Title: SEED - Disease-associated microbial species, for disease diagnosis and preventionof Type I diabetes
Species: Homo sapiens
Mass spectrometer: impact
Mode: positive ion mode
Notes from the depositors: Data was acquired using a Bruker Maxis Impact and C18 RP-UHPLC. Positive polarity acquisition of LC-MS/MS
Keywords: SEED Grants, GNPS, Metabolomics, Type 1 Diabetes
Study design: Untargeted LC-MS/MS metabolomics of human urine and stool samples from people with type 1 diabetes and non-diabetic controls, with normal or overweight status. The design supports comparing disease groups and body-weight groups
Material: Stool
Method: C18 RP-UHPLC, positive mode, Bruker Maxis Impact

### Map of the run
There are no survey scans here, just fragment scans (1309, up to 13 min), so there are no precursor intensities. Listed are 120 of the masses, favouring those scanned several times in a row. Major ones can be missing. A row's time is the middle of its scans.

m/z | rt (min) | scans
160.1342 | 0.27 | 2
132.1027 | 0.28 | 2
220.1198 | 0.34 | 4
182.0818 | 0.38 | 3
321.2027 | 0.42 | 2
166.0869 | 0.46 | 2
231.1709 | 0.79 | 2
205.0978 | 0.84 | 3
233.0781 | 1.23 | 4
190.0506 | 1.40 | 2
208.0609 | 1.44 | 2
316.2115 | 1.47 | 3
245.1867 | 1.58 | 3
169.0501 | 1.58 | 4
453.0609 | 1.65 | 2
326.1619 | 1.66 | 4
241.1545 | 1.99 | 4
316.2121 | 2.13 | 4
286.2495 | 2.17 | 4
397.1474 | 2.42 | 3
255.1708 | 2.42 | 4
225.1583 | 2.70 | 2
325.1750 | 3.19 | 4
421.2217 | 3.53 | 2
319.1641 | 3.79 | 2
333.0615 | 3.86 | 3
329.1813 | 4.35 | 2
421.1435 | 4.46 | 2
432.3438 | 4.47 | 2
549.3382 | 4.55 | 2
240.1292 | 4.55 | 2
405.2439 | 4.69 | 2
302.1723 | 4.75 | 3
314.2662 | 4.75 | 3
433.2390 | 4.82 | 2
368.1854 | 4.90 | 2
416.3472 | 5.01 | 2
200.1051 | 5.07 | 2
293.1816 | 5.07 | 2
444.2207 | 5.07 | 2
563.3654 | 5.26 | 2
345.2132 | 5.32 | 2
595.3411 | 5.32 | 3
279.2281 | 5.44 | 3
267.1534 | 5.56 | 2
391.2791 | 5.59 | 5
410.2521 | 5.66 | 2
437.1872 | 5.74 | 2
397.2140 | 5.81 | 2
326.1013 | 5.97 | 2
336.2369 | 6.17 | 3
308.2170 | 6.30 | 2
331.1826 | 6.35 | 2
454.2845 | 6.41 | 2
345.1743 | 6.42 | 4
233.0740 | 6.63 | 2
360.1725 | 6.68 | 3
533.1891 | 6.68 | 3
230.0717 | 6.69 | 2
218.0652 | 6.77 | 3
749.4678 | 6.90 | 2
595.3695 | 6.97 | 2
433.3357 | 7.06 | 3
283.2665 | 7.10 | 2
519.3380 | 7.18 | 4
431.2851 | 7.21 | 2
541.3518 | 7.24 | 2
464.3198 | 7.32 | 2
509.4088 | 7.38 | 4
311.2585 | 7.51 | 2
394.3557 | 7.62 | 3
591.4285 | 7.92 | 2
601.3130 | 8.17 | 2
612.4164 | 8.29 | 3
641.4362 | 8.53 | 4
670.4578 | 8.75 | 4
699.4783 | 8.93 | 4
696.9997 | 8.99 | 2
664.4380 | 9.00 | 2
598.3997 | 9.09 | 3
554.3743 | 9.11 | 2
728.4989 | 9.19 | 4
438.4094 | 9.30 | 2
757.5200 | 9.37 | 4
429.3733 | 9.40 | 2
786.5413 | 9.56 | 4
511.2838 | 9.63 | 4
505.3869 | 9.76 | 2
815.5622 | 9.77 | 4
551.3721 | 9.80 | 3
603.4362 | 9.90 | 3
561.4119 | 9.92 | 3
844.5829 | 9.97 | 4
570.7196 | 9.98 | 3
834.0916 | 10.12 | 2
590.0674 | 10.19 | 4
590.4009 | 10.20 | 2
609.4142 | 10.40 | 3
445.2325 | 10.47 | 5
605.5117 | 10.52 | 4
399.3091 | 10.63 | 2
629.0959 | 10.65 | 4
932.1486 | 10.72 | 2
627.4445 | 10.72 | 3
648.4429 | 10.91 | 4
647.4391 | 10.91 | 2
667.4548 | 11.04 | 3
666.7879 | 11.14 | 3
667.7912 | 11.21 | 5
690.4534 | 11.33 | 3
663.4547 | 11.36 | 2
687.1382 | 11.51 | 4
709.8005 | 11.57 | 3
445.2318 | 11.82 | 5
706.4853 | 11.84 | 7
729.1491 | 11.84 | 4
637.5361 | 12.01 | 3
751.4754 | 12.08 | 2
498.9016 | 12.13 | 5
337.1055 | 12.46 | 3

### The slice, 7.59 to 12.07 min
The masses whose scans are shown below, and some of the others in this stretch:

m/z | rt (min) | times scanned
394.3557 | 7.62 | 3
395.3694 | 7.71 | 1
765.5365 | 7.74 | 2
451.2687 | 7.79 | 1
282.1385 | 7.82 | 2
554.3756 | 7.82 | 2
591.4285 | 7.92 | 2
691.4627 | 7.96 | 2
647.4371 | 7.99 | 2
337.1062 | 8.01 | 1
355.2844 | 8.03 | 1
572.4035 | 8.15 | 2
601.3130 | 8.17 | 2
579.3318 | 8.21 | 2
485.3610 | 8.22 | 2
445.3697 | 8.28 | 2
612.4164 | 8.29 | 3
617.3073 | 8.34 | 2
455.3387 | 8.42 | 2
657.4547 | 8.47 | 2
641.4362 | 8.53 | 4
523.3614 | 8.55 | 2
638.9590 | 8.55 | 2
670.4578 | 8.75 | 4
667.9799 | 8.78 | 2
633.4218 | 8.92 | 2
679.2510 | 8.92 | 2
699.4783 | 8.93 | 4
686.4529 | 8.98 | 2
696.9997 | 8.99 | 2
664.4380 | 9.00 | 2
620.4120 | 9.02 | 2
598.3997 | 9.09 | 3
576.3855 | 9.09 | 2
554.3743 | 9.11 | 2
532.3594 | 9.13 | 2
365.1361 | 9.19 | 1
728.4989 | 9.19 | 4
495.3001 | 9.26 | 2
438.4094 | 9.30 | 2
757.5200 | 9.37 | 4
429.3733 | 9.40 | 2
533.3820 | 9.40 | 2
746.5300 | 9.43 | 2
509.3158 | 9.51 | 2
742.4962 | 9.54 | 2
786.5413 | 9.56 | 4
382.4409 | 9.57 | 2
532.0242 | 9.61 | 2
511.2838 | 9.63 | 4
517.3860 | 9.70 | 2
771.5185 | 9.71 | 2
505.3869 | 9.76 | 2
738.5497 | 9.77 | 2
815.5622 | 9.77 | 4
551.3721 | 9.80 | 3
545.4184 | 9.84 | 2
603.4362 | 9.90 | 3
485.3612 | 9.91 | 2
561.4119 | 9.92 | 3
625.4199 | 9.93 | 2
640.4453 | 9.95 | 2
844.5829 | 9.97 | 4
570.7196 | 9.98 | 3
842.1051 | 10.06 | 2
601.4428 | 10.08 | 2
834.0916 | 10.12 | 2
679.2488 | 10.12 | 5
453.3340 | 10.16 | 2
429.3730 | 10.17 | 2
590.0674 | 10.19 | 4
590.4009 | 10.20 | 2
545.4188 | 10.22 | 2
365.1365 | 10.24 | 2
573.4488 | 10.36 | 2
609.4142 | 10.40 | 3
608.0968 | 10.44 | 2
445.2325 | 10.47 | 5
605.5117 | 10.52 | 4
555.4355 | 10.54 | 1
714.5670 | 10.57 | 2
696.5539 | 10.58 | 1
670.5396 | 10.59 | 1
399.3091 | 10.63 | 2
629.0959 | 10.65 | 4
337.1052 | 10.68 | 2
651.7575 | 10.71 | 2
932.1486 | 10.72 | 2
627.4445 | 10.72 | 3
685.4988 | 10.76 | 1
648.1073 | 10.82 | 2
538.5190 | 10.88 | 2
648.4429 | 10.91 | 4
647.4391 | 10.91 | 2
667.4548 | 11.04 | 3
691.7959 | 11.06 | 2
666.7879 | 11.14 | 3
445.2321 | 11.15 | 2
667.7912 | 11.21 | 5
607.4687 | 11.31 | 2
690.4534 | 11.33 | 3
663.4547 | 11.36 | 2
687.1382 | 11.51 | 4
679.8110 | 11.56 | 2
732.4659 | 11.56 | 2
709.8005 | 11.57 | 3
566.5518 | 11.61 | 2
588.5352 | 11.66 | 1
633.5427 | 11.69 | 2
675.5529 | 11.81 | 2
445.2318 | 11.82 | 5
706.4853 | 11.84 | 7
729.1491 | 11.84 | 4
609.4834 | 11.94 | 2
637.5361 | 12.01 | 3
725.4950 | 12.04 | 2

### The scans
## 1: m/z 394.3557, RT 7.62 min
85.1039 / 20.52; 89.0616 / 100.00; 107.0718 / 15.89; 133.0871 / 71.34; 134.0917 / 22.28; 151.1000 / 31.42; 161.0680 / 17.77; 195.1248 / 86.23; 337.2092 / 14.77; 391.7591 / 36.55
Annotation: [M+NH4]+ of C21H44O5; a weak lead is 2-[2-[2-(2-tridecoxyethoxy)ethoxy]ethoxy]ethanol, CCCCCCCCCCCCCOCCOCCOCCOCCO or something close to it. Confidence 0.58. Likely class: Organooxygen compounds. A better scan would help confirm this.
Fragment ions:
- 107.0718 = C4H11O3+
- 195.1248 = C8H19O5+

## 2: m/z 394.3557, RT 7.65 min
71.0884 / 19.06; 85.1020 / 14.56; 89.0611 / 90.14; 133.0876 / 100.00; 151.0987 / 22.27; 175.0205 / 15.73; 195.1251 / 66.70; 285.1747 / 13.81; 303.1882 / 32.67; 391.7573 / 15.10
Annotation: [M+NH4]+ of C21H44O5; a weak lead is 2-[2-[2-(2-tridecoxyethoxy)ethoxy]ethoxy]ethanol, CCCCCCCCCCCCCOCCOCCOCCOCCO or something close to it. Confidence 0.58. Likely class: Organooxygen compounds.
Fragment ions:
- 85.1020 = C6H13+

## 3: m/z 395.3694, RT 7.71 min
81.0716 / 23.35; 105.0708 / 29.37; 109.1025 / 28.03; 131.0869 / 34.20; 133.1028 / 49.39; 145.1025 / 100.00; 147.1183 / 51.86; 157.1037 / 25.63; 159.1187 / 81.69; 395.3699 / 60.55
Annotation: Ion C29H47+, likely [M+H-2H2O]+ of C29H50O2; structure open. Confidence 0.90. Likely class: Steroids and steroid derivatives.
Fragment ions:
- 81.0716 = C6H9+
- 105.0708 = C8H9+
- 109.1025 = C8H13+
- 131.0869 = C10H11+
- 133.1028 = C10H13+
- 145.1025 = C11H13+
- 147.1183 = C11H15+
- 159.1187 = C12H15+
- 395.3699 = precursor

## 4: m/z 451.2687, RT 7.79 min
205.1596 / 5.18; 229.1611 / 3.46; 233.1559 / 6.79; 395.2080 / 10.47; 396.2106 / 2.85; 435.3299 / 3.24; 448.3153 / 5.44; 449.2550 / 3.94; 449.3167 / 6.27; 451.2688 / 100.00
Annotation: Losses from the precursor: C4H8 to 395.2080. No confident formula. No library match.

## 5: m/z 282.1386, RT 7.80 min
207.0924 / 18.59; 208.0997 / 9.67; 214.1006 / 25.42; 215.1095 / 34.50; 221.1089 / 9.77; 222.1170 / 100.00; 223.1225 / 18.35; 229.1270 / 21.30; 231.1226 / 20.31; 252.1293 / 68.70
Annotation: Losses from the precursor: CH2O to 252.1293, C2H4O2 to 222.1170. No confident formula. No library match.

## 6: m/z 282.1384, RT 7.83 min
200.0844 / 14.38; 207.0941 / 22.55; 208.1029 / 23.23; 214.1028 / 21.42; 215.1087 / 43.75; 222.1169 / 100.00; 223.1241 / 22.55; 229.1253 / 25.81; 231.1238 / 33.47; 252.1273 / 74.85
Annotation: Losses from the precursor: CH2O to 252.1273, C2H4O2 to 222.1169. No confident formula. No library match.

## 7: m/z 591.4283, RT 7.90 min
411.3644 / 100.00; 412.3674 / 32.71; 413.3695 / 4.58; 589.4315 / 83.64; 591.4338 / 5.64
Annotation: Tentative composition C35H59O7+.

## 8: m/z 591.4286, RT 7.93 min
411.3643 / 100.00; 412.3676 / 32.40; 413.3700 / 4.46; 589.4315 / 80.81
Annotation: Tentative composition C35H59O7+.

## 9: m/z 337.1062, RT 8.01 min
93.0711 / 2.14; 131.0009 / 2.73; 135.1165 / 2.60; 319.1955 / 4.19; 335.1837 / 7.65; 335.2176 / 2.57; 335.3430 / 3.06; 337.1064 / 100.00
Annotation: Tentative composition C18H18NaO5+. This ion alone may not settle the call.

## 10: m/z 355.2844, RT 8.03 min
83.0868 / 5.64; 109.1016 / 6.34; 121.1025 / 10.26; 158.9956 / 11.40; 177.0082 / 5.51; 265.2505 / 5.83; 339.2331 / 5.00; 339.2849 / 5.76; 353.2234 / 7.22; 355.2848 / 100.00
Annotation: Tentative composition C21H39O4+.

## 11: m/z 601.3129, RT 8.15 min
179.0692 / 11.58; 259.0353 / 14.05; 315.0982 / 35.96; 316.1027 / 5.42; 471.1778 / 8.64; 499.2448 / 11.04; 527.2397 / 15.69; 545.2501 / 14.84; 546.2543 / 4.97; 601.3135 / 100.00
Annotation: Ion C28H51NaO10P+, likely [M+Na]+ of C28H51O10P; structure open. A better scan would help confirm this. Confidence 0.78.
Fragment ions:
- 471.1778 = C20H33NaO9P+
- 527.2397 = C24H41NaO9P+
- 545.2501 = C24H43NaO10P+
- 601.3135 = precursor

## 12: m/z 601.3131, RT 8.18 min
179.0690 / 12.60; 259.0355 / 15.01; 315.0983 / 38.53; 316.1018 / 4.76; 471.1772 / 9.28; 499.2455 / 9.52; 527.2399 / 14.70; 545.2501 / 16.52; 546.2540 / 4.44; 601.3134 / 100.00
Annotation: Ion C28H51NaO10P+, likely [M+Na]+ of C28H51O10P; structure open. A better scan would help confirm this. Confidence 0.78.
Fragment ions:
- 471.1772 = C20H33NaO9P+
- 527.2399 = C24H41NaO9P+
- 545.2501 = C24H43NaO10P+
- 601.3134 = precursor

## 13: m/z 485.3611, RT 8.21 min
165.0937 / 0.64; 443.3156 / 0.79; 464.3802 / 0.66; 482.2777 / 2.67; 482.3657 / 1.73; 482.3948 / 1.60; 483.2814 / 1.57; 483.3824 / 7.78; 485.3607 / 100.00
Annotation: Composition C29H50NaO4+; not identified further. This ion alone may not settle the call.

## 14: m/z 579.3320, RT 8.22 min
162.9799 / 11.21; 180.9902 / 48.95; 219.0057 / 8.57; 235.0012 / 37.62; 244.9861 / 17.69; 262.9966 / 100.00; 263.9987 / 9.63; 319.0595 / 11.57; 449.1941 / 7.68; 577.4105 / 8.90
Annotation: Appears at about the same time as scan 11, and together they fit one molecule, C28H51O10P, as [M+Na]+ there and [M+H]+ here. So this ion is probably C28H52O10P+.
Fragment ions:
- 162.9799 = C4H4O5P+
- 180.9902 = C4H6O6P+
- 244.9861 = C8H6O7P+
- 449.1941 = C20H34O9P+

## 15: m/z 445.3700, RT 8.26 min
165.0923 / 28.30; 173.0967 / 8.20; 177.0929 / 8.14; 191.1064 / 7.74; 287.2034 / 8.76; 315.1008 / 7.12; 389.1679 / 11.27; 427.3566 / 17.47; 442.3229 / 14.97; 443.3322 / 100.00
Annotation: Losses from the precursor: H2O to 427.3566. No confident formula. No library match.

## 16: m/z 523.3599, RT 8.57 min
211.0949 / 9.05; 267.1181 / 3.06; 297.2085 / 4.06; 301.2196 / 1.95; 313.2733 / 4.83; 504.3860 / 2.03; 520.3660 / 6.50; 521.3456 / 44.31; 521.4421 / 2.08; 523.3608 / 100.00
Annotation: Tentative composition C28H52NaO7+.

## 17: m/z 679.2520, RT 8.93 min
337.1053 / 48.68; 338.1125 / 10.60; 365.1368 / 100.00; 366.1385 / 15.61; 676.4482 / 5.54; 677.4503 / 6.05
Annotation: Formula candidates: C40H39O10+, score 0.16. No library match.

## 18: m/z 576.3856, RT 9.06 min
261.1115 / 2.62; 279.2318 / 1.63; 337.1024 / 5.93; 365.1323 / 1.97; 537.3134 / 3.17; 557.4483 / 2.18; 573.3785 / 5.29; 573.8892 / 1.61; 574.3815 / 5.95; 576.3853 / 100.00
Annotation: No confident formula. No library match.

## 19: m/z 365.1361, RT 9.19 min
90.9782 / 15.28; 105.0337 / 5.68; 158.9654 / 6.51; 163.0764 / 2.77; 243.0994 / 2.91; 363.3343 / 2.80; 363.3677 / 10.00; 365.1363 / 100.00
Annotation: [M+Na]+ of C20H22O5; best candidate, uncertain: Di(propylene glycol) dibenzoate, CC(COCC(C)OC(=O)c1ccccc1)OC(=O)c1ccccc1. Confidence 0.51.
Fragment ions:
- 90.9782 = C3NaO2+
- 105.0337 = C7H5O+
- 163.0764 = C10H11O2+
- 365.1363 = precursor

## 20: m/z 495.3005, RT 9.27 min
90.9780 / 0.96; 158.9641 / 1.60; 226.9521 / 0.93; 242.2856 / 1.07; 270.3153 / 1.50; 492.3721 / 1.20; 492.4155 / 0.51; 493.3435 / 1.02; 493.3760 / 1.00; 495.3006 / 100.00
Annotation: Composition C29H45NaO3P+; not identified further. This ion alone may not settle the call.

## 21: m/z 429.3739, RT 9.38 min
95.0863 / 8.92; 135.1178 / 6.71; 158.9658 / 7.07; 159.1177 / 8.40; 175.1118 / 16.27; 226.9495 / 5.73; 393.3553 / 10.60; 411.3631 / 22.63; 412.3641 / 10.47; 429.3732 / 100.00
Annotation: [M+H]+ of C29H48O2; a weak lead is CCC(CCC(C)C1CCC2C3C(=O)C=C4CC(O)CCC4(C)C3CCC12C)C(C)C or something close to it. Confidence 0.51. Likely class: Steroids and steroid derivatives.
Fragment ions:
- 95.0863 = C7H11+
- 135.1178 = C10H15+
- 159.1177 = C12H15+
- 175.1118 = C12H15O+
- 393.3553 = C29H45+
- 411.3631 = C29H47O+
- 429.3732 = precursor
Structure candidates for C29H48O2 [M+H]+, most likely first:
- 35% CCC(CCC(C)C1CCC2C3C(=O)C=C4CC(O)CCC4(C)C3CCC12C)C(C)C
- 7% CCC(CCC(C)C1CCC2C3C(C=O)=C4CC(O)CCC4(C)C3CCC12C)C(C)C
- 5% Stigmastane-3,6-dione, CCC(CCC(C)C1CCC2C3CC(=O)C4CC(=O)CCC4(C)C3CCC12C)C(C)C
- 53% not listed

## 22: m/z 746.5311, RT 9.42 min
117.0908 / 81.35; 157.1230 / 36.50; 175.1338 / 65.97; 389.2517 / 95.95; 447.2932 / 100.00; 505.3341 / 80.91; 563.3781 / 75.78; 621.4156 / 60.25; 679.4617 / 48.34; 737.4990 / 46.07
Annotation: No confident formula. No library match.

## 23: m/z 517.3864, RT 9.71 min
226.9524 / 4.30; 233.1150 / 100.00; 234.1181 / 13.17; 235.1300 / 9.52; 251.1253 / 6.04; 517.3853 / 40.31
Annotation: Ion C30H54NaO5+, likely [M+Na]+ of C30H54O5; structure open. Confidence 0.88.
Fragment ions:
- 235.1300 = C12H20NaO3+
- 517.3853 = precursor

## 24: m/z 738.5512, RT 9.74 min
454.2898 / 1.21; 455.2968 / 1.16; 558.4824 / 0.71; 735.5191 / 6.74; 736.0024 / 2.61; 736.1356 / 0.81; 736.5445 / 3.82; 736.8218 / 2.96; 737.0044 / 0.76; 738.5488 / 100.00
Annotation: Composition C40H77NNaO9+; not identified further. This ion alone may not settle the call.

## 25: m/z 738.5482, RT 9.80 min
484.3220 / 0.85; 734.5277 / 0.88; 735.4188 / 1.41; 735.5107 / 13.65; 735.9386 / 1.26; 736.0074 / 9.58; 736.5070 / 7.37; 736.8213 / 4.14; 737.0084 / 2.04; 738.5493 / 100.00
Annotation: Composition C40H77NNaO9+; not identified further. This ion alone may not settle the call.

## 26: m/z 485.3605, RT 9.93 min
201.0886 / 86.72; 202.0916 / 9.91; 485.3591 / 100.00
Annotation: Tentative composition C31H49O4+. A better scan would help confirm this.

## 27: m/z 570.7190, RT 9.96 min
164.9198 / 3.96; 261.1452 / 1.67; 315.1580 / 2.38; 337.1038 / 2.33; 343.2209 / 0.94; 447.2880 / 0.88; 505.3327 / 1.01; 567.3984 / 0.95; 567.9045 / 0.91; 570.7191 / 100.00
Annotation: Reads as inorganic or metal-containing ion. A better scan would help confirm this. Confidence 0.68.

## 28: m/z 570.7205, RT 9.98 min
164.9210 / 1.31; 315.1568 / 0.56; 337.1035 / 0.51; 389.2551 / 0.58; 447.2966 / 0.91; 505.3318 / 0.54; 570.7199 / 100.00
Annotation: Reads as inorganic or metal-containing ion. A better scan would help confirm this. Confidence 0.69.

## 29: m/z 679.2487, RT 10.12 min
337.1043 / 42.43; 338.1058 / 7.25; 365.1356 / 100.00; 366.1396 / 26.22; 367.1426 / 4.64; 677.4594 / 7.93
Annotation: Formula candidates: C29H43O18+, score 0.24. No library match.

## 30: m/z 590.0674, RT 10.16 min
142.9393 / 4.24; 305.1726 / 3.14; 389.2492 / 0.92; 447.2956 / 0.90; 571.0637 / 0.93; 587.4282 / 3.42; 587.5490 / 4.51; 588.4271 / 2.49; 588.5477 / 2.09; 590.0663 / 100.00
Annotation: Reads as inorganic or metal-containing ion. A better scan would help confirm this. Confidence 0.74.

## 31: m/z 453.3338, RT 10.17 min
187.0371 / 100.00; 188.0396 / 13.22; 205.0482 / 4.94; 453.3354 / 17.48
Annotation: Tentative composition C28H46NaO3+. Confidence 0.58.
Structure candidates for C28H46O3 [M+Na]+, most likely first:
- 11% Cc1c(O)cc2c(c1C=O)OC(C)(CCCC(C)CCCC(C)CCCC(C)C)CC2
- 10% Cc1cc(O)c(C=O)c2c1OC(C)(CCCC(C)CCCC(C)CCCC(C)C)CC2
- 6% CC(=O)c1c(O)ccc2c1OC(C)(CCCC(C)CCCC(C)CCCC(C)C)CC2
- 4% CC(=O)c1cc2c(cc1O)OC(C)(CCCC(C)CCCC(C)CCCC(C)C)CC2
- 69% not listed

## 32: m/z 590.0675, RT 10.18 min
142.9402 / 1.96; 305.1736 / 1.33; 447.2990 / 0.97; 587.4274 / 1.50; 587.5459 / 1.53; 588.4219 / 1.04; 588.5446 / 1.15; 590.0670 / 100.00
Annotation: Reads as inorganic or metal-containing ion. A better scan would help confirm this. Confidence 0.70.

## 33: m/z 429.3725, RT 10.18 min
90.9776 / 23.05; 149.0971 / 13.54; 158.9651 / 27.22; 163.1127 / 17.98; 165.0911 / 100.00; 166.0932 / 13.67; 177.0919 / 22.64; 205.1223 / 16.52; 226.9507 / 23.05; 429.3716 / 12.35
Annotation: Ion C29H49O2+, likely [M+H]+ of C29H48O2; structure open. Confidence 0.74. Likely class: Prenol lipids.
Fragment ions:
- 149.0971 = C10H13O+
- 163.1127 = C11H15O+
- 165.0911 = C10H13O2+
- 177.0919 = C11H13O2+
- 205.1223 = C13H17O2+
- 429.3716 = precursor
Structure candidates, most likely first:
- 13% Cc1c(C)c2c(c(C)c1O)CCC(C)(C=CCC(C)CCCC(C)CCCC(C)C)O2 as [M+H]+
- 7% Cc1c(C)c2c(c(C)c1O)CCC(C)(CCCC(C)CCCC(C)CCCC(C)(C)O)O2 as [M+H-H2O]+
- 4% 13-hydroxy-alpha-tocopherol, Cc1c(C)c2c(c(C)c1O)CCC(C)(CCCC(C)CCCC(C)CCCC(C)CO)O2 as [M+H-H2O]+
- 76% not listed

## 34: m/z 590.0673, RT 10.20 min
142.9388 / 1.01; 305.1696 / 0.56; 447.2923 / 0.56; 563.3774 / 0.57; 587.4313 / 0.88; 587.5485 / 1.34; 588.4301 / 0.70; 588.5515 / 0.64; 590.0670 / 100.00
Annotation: Reads as inorganic or metal-containing ion. A better scan would help confirm this. Confidence 0.73.

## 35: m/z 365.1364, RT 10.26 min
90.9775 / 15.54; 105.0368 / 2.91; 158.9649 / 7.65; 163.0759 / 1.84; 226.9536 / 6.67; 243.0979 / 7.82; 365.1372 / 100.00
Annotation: Tentative composition C20H22NaO5+. A better scan would help confirm this. Confidence 0.74.
Fragment ions:
- 90.9775 = C3NaO2+
- 163.0759 = C10H11O2+
- 243.0979 = C13H16NaO3+
- 365.1372 = precursor

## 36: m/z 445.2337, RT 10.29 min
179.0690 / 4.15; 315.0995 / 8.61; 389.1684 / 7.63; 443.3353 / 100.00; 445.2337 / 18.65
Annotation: Tentative composition C20H39NaO7P+. Much of the strong signal is not assigned to this ion.

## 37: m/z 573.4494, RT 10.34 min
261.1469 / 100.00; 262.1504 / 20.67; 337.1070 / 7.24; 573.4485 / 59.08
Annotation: Formula candidates: C31H61N2O7+, score 0.12. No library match.

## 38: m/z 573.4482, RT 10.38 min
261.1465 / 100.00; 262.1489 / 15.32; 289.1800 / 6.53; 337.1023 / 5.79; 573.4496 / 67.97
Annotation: Formula candidates: C31H61N2O7+, score 0.19. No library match.

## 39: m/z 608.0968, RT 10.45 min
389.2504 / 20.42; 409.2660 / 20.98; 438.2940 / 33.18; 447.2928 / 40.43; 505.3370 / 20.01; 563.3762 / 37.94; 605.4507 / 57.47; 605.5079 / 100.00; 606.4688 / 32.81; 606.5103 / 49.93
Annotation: Reads as inorganic or metal-containing ion. A better scan would help confirm this. Confidence 0.75.

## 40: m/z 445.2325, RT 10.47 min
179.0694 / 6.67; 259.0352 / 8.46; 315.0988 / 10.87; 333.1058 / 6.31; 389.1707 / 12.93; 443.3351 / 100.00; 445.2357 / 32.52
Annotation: Tentative composition C20H39NaO7P+. Much of the strong signal is not assigned to this ion.

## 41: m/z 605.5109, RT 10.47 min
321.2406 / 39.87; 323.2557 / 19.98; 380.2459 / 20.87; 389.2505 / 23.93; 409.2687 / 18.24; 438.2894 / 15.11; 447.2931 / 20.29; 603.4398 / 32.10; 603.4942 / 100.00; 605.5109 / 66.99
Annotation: Composition C36H70NaO5+; not identified further. This ion alone may not settle the call.

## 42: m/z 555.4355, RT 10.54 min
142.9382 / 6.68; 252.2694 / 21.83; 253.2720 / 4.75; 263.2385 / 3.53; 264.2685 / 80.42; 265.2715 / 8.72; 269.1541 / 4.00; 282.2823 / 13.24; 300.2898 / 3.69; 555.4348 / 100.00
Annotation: Formula candidates: C31H59N2O6+, score 0.18. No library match.

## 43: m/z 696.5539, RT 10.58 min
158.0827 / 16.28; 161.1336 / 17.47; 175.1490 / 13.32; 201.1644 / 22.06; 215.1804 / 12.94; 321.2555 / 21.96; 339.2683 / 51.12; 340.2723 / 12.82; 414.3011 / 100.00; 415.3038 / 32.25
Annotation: Tentative composition C44H74NO5+. Confidence 0.81.
Fragment ions:
- 158.0827 = C7H12NO3+
- 161.1336 = C12H17+
- 175.1490 = C13H19+
- 201.1644 = C15H21+
- 215.1804 = C16H23+
- 321.2555 = C24H33+
- 339.2683 = C24H35O+
- 414.3011 = C26H40NO3+

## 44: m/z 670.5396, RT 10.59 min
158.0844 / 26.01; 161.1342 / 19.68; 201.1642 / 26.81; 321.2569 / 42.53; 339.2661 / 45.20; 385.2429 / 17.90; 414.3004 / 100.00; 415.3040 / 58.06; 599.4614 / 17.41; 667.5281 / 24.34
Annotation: Tentative composition C42H72NO5+. Confidence 0.55.
Fragment ions:
- 161.1342 = C12H17+
- 201.1642 = C15H21+
- 321.2569 = C24H33+
- 339.2661 = C24H35O+
- 414.3004 = C26H40NO3+
- 599.4614 = C38H63O5+

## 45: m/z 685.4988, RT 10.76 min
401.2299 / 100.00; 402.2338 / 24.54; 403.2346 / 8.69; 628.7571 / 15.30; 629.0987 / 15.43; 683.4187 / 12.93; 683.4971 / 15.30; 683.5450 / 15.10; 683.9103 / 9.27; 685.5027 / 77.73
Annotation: Tentative composition C40H70NaO7+. Confidence 0.64.
Fragment ions:
- 401.2299 = C22H34NaO5+
- 685.5027 = precursor

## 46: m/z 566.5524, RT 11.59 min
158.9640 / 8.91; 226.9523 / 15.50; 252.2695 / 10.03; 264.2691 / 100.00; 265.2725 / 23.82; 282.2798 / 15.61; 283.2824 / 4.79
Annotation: Cer 18:1;O2/18:0, C36H71NO3, [M+H]+; ceramide by its class-specific fragments.
Fragment ions:
- 252.2695 = C17H34N+
- 264.2691 = C18H34N+
- 282.2798 = C18H36NO+

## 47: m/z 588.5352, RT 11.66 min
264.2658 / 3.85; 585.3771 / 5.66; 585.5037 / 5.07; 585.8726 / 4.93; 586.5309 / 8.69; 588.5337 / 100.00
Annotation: Appears at about the same time as scan 46, and the two masses fit one molecule, C36H71NO3, as [M+H]+ there and [M+Na]+ here. The ion is then C36H71NNaO3+.

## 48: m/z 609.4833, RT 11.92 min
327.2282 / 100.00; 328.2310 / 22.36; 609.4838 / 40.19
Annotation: Formula candidates: C35H65N2O6+, score 0.15. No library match.

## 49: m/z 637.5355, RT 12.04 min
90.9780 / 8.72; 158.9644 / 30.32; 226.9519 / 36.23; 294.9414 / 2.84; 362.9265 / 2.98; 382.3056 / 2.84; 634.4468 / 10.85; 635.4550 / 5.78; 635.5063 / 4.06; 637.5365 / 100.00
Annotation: Reads as inorganic or metal-containing ion. Confidence 0.80.

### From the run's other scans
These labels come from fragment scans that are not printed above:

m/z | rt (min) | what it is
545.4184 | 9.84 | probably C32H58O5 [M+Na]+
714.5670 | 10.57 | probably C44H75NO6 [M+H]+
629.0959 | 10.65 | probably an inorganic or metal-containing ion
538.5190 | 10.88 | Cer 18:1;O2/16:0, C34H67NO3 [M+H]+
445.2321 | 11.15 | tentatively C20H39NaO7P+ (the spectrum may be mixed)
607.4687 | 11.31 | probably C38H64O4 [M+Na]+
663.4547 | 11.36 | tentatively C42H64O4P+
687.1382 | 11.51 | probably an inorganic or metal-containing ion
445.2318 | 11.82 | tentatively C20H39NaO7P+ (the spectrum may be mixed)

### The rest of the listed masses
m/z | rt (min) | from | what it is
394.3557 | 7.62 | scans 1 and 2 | tentatively 2-[2-[2-(2-tridecoxyethoxy)ethoxy]ethoxy]ethanol or an isomer, C21H44O5 [M+NH4]+, usually a lab contaminant
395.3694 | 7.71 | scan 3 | probably C29H50O2 [M+H-2H2O]+
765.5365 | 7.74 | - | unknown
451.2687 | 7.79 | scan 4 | unknown
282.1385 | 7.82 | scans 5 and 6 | unknown
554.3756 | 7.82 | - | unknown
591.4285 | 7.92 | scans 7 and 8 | tentatively C35H59O7+
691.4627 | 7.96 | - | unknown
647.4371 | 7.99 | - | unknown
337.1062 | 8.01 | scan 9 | tentatively C18H18NaO5+
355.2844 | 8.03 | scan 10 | tentatively C21H39O4+
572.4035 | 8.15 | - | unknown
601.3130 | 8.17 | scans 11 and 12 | probably C28H51O10P [M+Na]+
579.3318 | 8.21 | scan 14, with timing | probably [M+H]+ of the molecule that gives 601.3130 (C28H51O10P)
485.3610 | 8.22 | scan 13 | probably C29H50NaO4+
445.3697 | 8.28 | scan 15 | unknown
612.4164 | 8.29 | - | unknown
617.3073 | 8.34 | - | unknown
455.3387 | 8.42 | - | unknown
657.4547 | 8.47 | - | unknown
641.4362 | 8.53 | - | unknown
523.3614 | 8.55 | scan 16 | tentatively C28H52NaO7+
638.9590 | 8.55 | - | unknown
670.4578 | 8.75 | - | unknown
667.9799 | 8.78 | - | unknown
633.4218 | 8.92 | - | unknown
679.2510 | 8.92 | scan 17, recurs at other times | unknown (perhaps background, or a peak's tail)
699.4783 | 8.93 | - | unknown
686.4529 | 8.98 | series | probably an ethoxylated polymer, one of a series 44.026 Da apart in neutral mass
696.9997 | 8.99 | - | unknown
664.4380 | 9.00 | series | probably an ethoxylated polymer, one of a series 44.026 Da apart in neutral mass
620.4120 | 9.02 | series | probably an ethoxylated polymer, one of a series 44.026 Da apart in neutral mass
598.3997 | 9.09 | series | probably an ethoxylated polymer, one of a series 44.026 Da apart in neutral mass
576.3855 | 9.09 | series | probably an ethoxylated polymer, one of a series 44.026 Da apart in neutral mass
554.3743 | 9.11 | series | probably an ethoxylated polymer, one of a series 44.026 Da apart in neutral mass
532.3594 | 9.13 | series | probably an ethoxylated polymer, one of a series 44.026 Da apart in neutral mass
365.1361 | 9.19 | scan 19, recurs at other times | tentatively Di(propylene glycol) dibenzoate, C20H22O5 [M+Na]+, usually a lab contaminant (perhaps background, or a peak's tail)
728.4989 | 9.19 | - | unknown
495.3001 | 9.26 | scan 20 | probably C29H45NaO3P+
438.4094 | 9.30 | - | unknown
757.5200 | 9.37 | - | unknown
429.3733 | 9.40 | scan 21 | tentatively CCC(CCC(C)C1CCC2C3C(=O)C=C4CC(O)CCC4(C)C3CCC12C)C(C)C or an isomer, C29H48O2 [M+H]+
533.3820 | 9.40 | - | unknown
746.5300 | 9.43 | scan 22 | unknown
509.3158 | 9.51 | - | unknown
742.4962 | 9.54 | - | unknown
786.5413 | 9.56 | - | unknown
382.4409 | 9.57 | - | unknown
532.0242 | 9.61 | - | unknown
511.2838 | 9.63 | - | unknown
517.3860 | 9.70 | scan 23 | probably C30H54O5 [M+Na]+
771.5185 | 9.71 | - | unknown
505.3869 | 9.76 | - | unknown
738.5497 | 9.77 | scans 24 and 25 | probably C40H77NNaO9+
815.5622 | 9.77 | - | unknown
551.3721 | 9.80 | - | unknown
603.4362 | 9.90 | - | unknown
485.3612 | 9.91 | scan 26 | tentatively C31H49O4+
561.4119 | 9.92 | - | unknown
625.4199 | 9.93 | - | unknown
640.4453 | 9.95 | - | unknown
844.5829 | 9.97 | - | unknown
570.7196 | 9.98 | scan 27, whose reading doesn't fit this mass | unknown
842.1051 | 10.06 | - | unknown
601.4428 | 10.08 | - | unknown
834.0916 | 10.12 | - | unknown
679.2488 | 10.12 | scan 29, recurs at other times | unknown (perhaps background, or a peak's tail)
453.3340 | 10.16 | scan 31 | tentatively C28H46NaO3+
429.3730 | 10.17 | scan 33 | probably C29H48O2 [M+H]+
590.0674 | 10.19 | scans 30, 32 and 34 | probably an inorganic or metal-containing ion
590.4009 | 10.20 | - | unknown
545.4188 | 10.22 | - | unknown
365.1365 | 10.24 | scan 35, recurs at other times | tentatively C20H22NaO5+ (perhaps background, or a peak's tail)
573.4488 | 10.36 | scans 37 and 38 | unknown
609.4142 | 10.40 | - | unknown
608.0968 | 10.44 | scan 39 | probably an inorganic or metal-containing ion
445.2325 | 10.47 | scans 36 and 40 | tentatively C20H39NaO7P+ (the spectrum may be mixed)
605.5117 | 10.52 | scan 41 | probably C36H70NaO5+
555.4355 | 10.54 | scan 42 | unknown
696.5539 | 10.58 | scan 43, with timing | probably [M+H-H2O]+ of the molecule that gives 714.5670 (C44H75NO6)
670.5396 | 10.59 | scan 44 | tentatively C42H72NO5+
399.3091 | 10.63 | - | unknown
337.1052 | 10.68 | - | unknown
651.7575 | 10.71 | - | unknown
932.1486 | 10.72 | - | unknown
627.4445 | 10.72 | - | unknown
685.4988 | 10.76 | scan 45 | tentatively C40H70NaO7+
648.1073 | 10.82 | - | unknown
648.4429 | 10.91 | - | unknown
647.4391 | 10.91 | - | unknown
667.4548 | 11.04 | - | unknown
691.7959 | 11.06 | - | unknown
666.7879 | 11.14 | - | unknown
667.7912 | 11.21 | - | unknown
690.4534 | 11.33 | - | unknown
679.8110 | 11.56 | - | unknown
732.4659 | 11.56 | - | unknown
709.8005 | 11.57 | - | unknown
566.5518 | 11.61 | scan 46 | Cer 18:1;O2/18:0, C36H71NO3 [M+H]+
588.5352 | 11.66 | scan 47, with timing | probably [M+Na]+ of the molecule that gives 566.5518 (Cer 18:1;O2/18:0)
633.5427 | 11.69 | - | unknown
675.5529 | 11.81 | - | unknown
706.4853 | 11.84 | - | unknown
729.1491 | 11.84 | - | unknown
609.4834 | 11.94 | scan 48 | unknown
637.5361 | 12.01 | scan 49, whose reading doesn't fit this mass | unknown
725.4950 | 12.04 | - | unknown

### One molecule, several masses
- At 8.17 min, 2 masses probably come from one molecule, C28H51O10P: 601.3130 [M+Na]+ and 579.3318 [M+H]+.
- At 10.57 min, 2 masses probably come from one molecule, C44H75NO6: 714.5670 [M+H]+ and 696.5539 [M+H-H2O]+.
- At 11.61 min, 2 masses probably come from one molecule, Cer 18:1;O2/18:0 (C36H71NO3): 566.5518 [M+H]+ and 588.5352 [M+Na]+.